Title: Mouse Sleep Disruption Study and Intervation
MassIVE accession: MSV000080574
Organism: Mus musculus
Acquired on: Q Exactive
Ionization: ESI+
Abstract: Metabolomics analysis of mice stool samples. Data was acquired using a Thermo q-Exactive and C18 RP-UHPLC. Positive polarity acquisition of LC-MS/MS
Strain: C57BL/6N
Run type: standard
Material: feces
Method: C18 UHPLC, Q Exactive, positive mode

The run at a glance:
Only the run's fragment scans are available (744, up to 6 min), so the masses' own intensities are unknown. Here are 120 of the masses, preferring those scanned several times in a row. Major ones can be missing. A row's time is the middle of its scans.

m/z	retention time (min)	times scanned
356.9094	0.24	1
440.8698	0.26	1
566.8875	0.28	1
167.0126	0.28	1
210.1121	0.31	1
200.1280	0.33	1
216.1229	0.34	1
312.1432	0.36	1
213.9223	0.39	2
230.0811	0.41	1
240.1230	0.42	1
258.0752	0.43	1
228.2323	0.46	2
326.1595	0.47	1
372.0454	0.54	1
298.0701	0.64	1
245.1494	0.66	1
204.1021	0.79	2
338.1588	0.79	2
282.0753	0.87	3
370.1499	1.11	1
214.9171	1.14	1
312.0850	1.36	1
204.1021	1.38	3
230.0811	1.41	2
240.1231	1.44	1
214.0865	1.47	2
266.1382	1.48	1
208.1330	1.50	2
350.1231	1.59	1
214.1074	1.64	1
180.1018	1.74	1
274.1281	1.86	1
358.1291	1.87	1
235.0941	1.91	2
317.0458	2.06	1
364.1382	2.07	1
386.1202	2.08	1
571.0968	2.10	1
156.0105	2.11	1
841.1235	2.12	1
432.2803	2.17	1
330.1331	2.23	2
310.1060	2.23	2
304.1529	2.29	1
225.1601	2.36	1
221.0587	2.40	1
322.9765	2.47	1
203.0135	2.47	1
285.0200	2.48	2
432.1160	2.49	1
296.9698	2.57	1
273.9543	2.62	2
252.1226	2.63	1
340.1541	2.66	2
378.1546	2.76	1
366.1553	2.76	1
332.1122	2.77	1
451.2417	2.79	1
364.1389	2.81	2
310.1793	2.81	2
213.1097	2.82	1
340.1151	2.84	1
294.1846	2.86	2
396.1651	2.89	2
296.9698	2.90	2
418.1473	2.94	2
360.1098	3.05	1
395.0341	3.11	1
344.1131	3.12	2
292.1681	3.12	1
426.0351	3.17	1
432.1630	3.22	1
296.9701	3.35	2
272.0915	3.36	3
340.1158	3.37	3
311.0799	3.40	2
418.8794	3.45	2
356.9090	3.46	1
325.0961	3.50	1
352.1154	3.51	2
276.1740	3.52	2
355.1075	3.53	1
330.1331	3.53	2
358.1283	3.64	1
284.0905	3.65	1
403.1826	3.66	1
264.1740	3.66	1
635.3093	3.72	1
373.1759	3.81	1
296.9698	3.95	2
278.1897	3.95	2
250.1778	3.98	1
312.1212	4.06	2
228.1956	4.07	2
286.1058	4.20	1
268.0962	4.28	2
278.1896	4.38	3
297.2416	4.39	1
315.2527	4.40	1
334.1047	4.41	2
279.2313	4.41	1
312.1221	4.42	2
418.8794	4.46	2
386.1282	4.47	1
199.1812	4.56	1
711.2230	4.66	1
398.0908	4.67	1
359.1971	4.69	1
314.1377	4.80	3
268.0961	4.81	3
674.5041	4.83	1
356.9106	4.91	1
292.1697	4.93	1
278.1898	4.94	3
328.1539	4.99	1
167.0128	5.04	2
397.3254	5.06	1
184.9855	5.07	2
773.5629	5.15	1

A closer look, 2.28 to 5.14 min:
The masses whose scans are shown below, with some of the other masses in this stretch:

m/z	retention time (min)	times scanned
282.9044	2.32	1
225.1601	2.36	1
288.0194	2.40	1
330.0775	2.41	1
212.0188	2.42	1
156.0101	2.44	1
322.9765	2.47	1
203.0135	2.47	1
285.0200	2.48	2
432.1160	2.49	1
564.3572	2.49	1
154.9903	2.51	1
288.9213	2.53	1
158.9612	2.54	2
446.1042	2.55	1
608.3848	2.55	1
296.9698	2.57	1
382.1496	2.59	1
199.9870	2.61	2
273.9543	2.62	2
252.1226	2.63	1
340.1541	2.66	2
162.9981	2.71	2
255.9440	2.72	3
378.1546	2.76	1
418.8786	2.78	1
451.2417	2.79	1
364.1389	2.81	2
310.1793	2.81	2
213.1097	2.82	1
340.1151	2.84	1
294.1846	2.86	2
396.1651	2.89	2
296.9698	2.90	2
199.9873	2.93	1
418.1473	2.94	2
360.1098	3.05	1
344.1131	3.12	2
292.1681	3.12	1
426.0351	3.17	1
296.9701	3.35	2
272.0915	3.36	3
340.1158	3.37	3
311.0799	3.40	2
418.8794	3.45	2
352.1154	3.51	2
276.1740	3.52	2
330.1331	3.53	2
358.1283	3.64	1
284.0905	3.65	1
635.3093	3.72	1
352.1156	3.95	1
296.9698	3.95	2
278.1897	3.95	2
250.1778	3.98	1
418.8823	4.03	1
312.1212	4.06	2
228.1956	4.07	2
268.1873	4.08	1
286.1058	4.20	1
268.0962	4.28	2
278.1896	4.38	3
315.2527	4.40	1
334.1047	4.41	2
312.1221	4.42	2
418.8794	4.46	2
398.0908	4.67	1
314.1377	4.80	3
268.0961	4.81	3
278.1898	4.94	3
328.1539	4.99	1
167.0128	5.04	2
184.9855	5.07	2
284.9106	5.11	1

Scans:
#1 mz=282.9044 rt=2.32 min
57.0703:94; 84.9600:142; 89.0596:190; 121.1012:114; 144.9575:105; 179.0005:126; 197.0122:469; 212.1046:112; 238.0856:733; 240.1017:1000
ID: Unassigned.

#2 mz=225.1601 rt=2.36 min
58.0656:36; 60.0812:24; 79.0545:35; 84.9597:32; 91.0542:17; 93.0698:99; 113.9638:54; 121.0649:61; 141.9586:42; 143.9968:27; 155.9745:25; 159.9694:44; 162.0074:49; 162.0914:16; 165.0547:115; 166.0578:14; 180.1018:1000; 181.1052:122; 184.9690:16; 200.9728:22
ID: C12H21N2O2+; most likely C12H20N2O2 as [M+H]+. No structure assigned.
Assigned peaks: 93.0698: C7H9+; 121.0649: C8H9O+; 180.1018: C10H14NO2+ (loss of C2H7N)
Possible structures for C12H20N2O2 [M+H]+ (probability): 11% 2,5-bis[(dimethylamino)methyl]benzene-1,4-diol, CN(C)Cc1cc(O)c(CN(C)C)cc1O; 89% other

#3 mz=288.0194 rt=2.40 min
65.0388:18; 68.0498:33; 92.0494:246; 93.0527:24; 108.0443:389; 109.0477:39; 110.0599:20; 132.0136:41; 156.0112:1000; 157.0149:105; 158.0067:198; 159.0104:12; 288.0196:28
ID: [M+H]+ of C10H10ClN3O3S; best candidate, uncertain: Cc1onc(NS(=O)(=O)c2ccc(N)cc2)c1Cl.
Assigned peaks: 92.0494: C6H6N+; 108.0443: C6H6NO+; 156.0112: C6H6NO2S+; 288.0196: C10H11ClN3O3S+ (precursor)
Possible structures for C10H10ClN3O3S [M+H]+ (probability): 67% Cc1onc(NS(=O)(=O)c2ccc(N)cc2)c1Cl; 33% other

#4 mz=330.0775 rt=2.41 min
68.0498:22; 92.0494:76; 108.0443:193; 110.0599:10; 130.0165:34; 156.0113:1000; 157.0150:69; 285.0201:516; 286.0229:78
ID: Ranked ion formulas (unconfirmed): C14H18Cl2N3O2+ 0.17. Neutral losses: C2H7N to 285.0201.

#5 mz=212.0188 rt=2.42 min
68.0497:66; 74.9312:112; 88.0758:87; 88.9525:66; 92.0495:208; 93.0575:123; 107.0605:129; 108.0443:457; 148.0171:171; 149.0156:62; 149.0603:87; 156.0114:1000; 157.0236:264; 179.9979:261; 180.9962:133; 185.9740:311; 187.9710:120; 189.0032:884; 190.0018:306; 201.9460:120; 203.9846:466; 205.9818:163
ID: Probably not a sample metabolite as such: iron adduct ion, FeC8H14NS+.

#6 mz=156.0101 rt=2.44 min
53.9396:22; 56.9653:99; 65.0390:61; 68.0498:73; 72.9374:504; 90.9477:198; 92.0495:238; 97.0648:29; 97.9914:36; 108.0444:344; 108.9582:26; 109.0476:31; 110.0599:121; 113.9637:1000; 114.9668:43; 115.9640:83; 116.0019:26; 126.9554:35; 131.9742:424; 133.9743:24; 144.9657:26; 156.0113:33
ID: Likely inorganic or metal-containing ion.

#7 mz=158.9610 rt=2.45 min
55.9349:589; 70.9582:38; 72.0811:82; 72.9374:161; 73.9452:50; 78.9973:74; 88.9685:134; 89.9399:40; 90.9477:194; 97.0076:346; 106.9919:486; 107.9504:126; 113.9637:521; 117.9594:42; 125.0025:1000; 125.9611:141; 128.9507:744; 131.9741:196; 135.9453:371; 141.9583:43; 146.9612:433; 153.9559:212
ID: Likely inorganic or metal-containing ion.

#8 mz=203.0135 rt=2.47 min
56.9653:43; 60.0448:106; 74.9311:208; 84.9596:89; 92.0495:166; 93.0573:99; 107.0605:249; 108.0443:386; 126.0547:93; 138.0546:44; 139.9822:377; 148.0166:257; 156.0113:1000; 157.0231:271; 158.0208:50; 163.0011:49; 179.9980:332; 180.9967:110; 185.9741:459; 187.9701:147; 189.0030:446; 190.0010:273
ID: No annotation.

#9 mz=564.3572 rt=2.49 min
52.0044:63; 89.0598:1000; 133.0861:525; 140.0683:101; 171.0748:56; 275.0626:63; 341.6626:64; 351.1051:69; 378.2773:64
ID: [M+NH4]+ of C24H50O13; probably dodecaethylene glycol, OCCOCCOCCOCCOCCOCCOCCOCCOCCOCCOCCOCCO or a near isomer.
Assigned peaks: 89.0598: C4H9O2+; 133.0861: C6H13O3+
Possible structures for C24H50O13 [M+NH4]+ (probability): 43% dodecaethylene glycol, OCCOCCOCCOCCOCCOCCOCCOCCOCCOCCOCCOCCO; 4% COC(COCCOCCOCCOCCOCCOCCOCCOCCOCCOCCO)OC; 3% OCCOCCOCCOCCOCCOCCCCOCCOCCOCCOCCOCCOO; 50% other

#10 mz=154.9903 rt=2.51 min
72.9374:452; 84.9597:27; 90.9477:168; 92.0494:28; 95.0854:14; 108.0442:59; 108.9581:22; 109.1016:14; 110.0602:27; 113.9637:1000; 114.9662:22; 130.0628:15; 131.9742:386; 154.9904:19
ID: Likely inorganic or metal-containing ion.

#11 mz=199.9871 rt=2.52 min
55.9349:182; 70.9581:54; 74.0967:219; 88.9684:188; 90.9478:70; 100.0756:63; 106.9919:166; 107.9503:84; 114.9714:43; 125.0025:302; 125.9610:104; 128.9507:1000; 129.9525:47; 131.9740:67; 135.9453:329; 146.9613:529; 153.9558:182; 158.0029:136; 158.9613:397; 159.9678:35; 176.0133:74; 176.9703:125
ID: Likely inorganic or metal-containing ion.

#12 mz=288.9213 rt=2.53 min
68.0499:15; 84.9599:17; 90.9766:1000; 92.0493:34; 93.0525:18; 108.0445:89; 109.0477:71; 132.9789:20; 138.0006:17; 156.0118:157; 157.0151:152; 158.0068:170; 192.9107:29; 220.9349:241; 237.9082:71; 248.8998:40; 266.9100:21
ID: Likely inorganic or metal-containing ion. A better scan would help confirm this.

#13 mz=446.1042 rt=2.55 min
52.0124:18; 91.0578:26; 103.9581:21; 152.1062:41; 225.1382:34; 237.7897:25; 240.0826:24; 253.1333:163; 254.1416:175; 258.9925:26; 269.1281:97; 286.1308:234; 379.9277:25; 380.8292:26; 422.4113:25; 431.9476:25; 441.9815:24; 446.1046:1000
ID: Ion formula probably C23H19F3NO3S+. Another ion of the same compound would help confirm this.

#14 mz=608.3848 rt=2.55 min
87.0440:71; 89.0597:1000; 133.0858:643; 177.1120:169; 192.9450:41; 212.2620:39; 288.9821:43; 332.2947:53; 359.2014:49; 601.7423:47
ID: [M+NH4]+ of C26H54O14; best candidate, uncertain: HO-PEG13-OH, OCCOCCOCCOCCOCCOCCOCCOCCOCCOCCOCCOCCOCCO.
Assigned peaks: 87.0440: C4H7O2+; 89.0597: C4H9O2+; 133.0858: C6H13O3+; 177.1120: C8H17O4+; 332.2947: C22H38NO+
Possible structures for C26H54O14 [M+NH4]+ (probability): 66% HO-PEG13-OH, OCCOCCOCCOCCOCCOCCOCCOCCOCCOCCOCCOCCOCCO; 34% other

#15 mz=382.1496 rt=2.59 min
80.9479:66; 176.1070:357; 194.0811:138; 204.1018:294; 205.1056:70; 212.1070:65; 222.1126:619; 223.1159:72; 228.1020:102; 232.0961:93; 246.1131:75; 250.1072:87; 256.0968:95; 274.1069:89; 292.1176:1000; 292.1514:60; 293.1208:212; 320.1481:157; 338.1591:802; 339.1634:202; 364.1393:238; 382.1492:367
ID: C18H24NO8+; most likely C18H23NO8 as [M+H]+. No structure assigned.
Assigned peaks: 176.1070: C11H14NO+; 194.0811: C10H12NO3+; 204.1018: C12H14NO2+; 212.1070: C14H14NO+; 222.1126: C12H16NO3+; 228.1020: C14H14NO2+; 232.0961: C13H14NO3+; 246.1131: C14H16NO3+; 250.1072: C13H16NO4+; 256.0968: C15H14NO3+; 274.1069: C15H16NO4+; 292.1176: C15H18NO5+ (loss of C3H6O3); 320.1481: C17H22NO5+ (loss of CH2O3); 338.1591: C17H24NO6+ (loss of CO2); 364.1393: C18H22NO7+ (loss of H2O); 382.1492: C18H24NO8+ (precursor)

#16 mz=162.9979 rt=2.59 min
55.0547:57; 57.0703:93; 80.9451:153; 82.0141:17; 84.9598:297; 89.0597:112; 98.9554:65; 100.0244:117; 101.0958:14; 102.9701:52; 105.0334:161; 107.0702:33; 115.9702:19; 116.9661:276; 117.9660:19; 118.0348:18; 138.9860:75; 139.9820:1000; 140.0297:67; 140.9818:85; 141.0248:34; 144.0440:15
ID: Likely inorganic or metal-containing ion.

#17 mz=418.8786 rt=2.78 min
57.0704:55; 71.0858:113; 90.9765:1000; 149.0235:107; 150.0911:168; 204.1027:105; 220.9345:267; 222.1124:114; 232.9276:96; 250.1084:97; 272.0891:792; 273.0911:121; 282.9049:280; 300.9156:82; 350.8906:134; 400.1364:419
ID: Likely inorganic or metal-containing ion. A better scan would help confirm this.

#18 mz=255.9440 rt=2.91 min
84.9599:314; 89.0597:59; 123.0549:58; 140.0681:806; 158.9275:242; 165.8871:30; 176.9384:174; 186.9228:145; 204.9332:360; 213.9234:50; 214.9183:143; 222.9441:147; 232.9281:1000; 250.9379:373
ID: Likely inorganic or metal-containing ion.

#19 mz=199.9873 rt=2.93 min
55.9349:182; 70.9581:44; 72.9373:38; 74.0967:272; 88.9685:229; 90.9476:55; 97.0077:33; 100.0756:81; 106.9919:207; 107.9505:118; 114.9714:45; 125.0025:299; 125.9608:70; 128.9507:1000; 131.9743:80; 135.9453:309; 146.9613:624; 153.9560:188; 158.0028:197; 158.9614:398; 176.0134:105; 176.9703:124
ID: Likely inorganic or metal-containing ion.

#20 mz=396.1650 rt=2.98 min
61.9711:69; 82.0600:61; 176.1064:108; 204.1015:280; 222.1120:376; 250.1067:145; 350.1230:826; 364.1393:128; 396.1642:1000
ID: Ion formula probably C19H26NO8+.
Assigned peaks: 176.1064: C11H14NO+; 204.1015: C12H14NO2+; 222.1120: C12H16NO3+; 250.1067: C13H16NO4+; 350.1230: C17H20NO7+ (loss of C2H6O); 364.1393: C18H22NO7+ (loss of CH4O); 396.1642: C19H26NO8+ (precursor)

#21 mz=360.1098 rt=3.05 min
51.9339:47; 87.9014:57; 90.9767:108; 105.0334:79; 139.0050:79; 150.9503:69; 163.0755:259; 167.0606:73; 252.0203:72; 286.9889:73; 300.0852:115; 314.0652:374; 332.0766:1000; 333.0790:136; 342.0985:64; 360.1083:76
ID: C18H18NO7+; most likely C18H17NO7 as [M+H]+. No structure assigned.
Assigned peaks: 105.0334: C7H5O+; 163.0755: C10H11O2+; 300.0852: C16H14NO5+ (loss of C2H4O2); 314.0652: C16H12NO6+ (loss of C2H6O); 332.0766: C16H14NO7+ (loss of C2H4); 342.0985: C18H16NO6+ (loss of H2O); 360.1083: C18H18NO7+ (precursor)

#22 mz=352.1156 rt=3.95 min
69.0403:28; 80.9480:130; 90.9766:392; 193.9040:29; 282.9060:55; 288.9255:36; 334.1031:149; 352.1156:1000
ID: Composition C18H19NNaO5+; not identified further. Another ion of the same compound would help confirm this.

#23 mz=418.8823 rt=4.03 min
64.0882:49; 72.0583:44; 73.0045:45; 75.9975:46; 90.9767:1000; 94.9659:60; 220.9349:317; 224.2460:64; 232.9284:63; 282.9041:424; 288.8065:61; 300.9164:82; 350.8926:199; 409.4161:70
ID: Likely inorganic or metal-containing ion.

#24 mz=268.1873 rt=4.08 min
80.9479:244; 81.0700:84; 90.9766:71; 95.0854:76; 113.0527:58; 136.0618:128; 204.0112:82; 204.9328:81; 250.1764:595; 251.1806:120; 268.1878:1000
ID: Neutral losses: H2O to 250.1764.

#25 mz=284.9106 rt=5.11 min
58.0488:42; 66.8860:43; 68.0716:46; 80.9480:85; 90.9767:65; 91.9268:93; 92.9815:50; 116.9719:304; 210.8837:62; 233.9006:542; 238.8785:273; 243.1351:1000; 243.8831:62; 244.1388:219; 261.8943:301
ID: Likely inorganic or metal-containing ion.

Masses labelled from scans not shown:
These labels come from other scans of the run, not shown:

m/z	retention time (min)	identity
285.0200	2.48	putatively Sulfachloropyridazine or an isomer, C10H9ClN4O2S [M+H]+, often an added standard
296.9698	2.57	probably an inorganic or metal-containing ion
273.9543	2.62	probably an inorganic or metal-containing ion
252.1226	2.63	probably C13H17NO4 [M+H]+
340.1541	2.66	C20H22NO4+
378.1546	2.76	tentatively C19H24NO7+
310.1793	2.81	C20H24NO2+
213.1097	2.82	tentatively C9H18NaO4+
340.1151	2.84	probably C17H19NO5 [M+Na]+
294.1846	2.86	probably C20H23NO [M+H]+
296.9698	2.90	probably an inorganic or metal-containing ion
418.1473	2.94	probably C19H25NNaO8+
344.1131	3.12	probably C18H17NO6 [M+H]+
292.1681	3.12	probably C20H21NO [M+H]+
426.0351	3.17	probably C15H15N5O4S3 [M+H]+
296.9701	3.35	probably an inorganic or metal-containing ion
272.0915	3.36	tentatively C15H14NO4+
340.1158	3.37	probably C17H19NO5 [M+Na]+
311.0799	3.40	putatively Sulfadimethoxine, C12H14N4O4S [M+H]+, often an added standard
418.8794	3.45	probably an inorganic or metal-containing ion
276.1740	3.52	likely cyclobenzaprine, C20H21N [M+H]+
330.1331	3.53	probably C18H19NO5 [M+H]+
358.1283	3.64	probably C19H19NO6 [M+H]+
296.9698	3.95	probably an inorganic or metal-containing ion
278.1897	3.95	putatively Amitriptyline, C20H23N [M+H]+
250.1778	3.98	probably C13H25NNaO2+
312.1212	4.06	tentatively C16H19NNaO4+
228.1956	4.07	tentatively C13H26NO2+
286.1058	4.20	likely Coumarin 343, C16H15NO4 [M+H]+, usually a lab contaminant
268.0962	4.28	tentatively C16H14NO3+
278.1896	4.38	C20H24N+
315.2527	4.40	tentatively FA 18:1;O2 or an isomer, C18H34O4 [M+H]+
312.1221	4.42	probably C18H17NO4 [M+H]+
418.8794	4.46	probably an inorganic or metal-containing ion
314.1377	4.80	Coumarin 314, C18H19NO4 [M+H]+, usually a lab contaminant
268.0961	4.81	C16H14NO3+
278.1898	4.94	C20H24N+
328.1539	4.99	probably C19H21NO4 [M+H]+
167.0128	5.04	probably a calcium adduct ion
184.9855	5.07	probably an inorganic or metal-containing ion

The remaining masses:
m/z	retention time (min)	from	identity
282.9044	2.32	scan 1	not assigned
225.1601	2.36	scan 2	probably C12H20N2O2 [M+H]+
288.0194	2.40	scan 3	tentatively Cc1onc(NS(=O)(=O)c2ccc(N)cc2)c1Cl, C10H10ClN3O3S [M+H]+, often an added standard
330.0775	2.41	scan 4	not assigned
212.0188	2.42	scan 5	probably an iron adduct ion
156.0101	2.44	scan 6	probably an inorganic or metal-containing ion
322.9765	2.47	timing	probably [M+K]+ of the molecule that gives 285.0200 (putatively Sulfachloropyridazine or an isomer), often an added standard
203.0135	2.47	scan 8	not assigned
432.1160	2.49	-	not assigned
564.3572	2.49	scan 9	likely dodecaethylene glycol or an isomer, C24H50O13 [M+NH4]+, usually a lab contaminant
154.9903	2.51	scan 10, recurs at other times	probably an inorganic or metal-containing ion (perhaps background, or a peak's tail)
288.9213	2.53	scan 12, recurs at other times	probably an inorganic or metal-containing ion (perhaps background, or a peak's tail)
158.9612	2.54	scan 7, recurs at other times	probably an inorganic or metal-containing ion (perhaps background, or a peak's tail)
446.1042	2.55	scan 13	tentatively C23H19F3NO3S+
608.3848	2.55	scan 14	tentatively HO-PEG13-OH, C26H54O14 [M+NH4]+, usually a lab contaminant
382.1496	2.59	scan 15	probably C18H23NO8 [M+H]+
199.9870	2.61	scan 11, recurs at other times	probably an inorganic or metal-containing ion (perhaps background, or a peak's tail)
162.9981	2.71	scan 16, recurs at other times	probably an inorganic or metal-containing ion (perhaps background, or a peak's tail)
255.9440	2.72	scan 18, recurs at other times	probably an inorganic or metal-containing ion (perhaps background, or a peak's tail)
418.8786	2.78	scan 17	probably an inorganic or metal-containing ion
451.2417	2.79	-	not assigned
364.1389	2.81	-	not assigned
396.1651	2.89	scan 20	tentatively C19H26NO8+
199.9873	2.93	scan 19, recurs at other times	probably an inorganic or metal-containing ion (perhaps background, or a peak's tail)
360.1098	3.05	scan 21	probably C18H17NO7 [M+H]+
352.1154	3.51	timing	probably [M+Na]+ of the molecule that gives 330.1331 (C18H19NO5)
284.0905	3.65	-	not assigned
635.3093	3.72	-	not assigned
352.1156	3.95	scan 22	probably C18H19NNaO5+
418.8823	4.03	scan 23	probably an inorganic or metal-containing ion
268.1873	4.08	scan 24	not assigned
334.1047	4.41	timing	probably [M+Na]+ of the molecule that gives 312.1221 (C18H17NO4)
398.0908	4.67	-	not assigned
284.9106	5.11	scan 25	probably an inorganic or metal-containing ion

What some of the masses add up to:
- At 2.48 min, 2 masses probably come from one molecule, putatively Sulfachloropyridazine or an isomer (C10H9ClN4O2S), often an added standard: 285.0200 [M+H]+ and 322.9765 [M+K]+.
- At 3.53 min, 2 masses probably come from one molecule, C18H19NO5: 330.1331 [M+H]+ and 352.1154 [M+Na]+.
- At 4.42 min, 2 masses probably come from one molecule, C18H17NO4: 312.1221 [M+H]+ and 334.1047 [M+Na]+.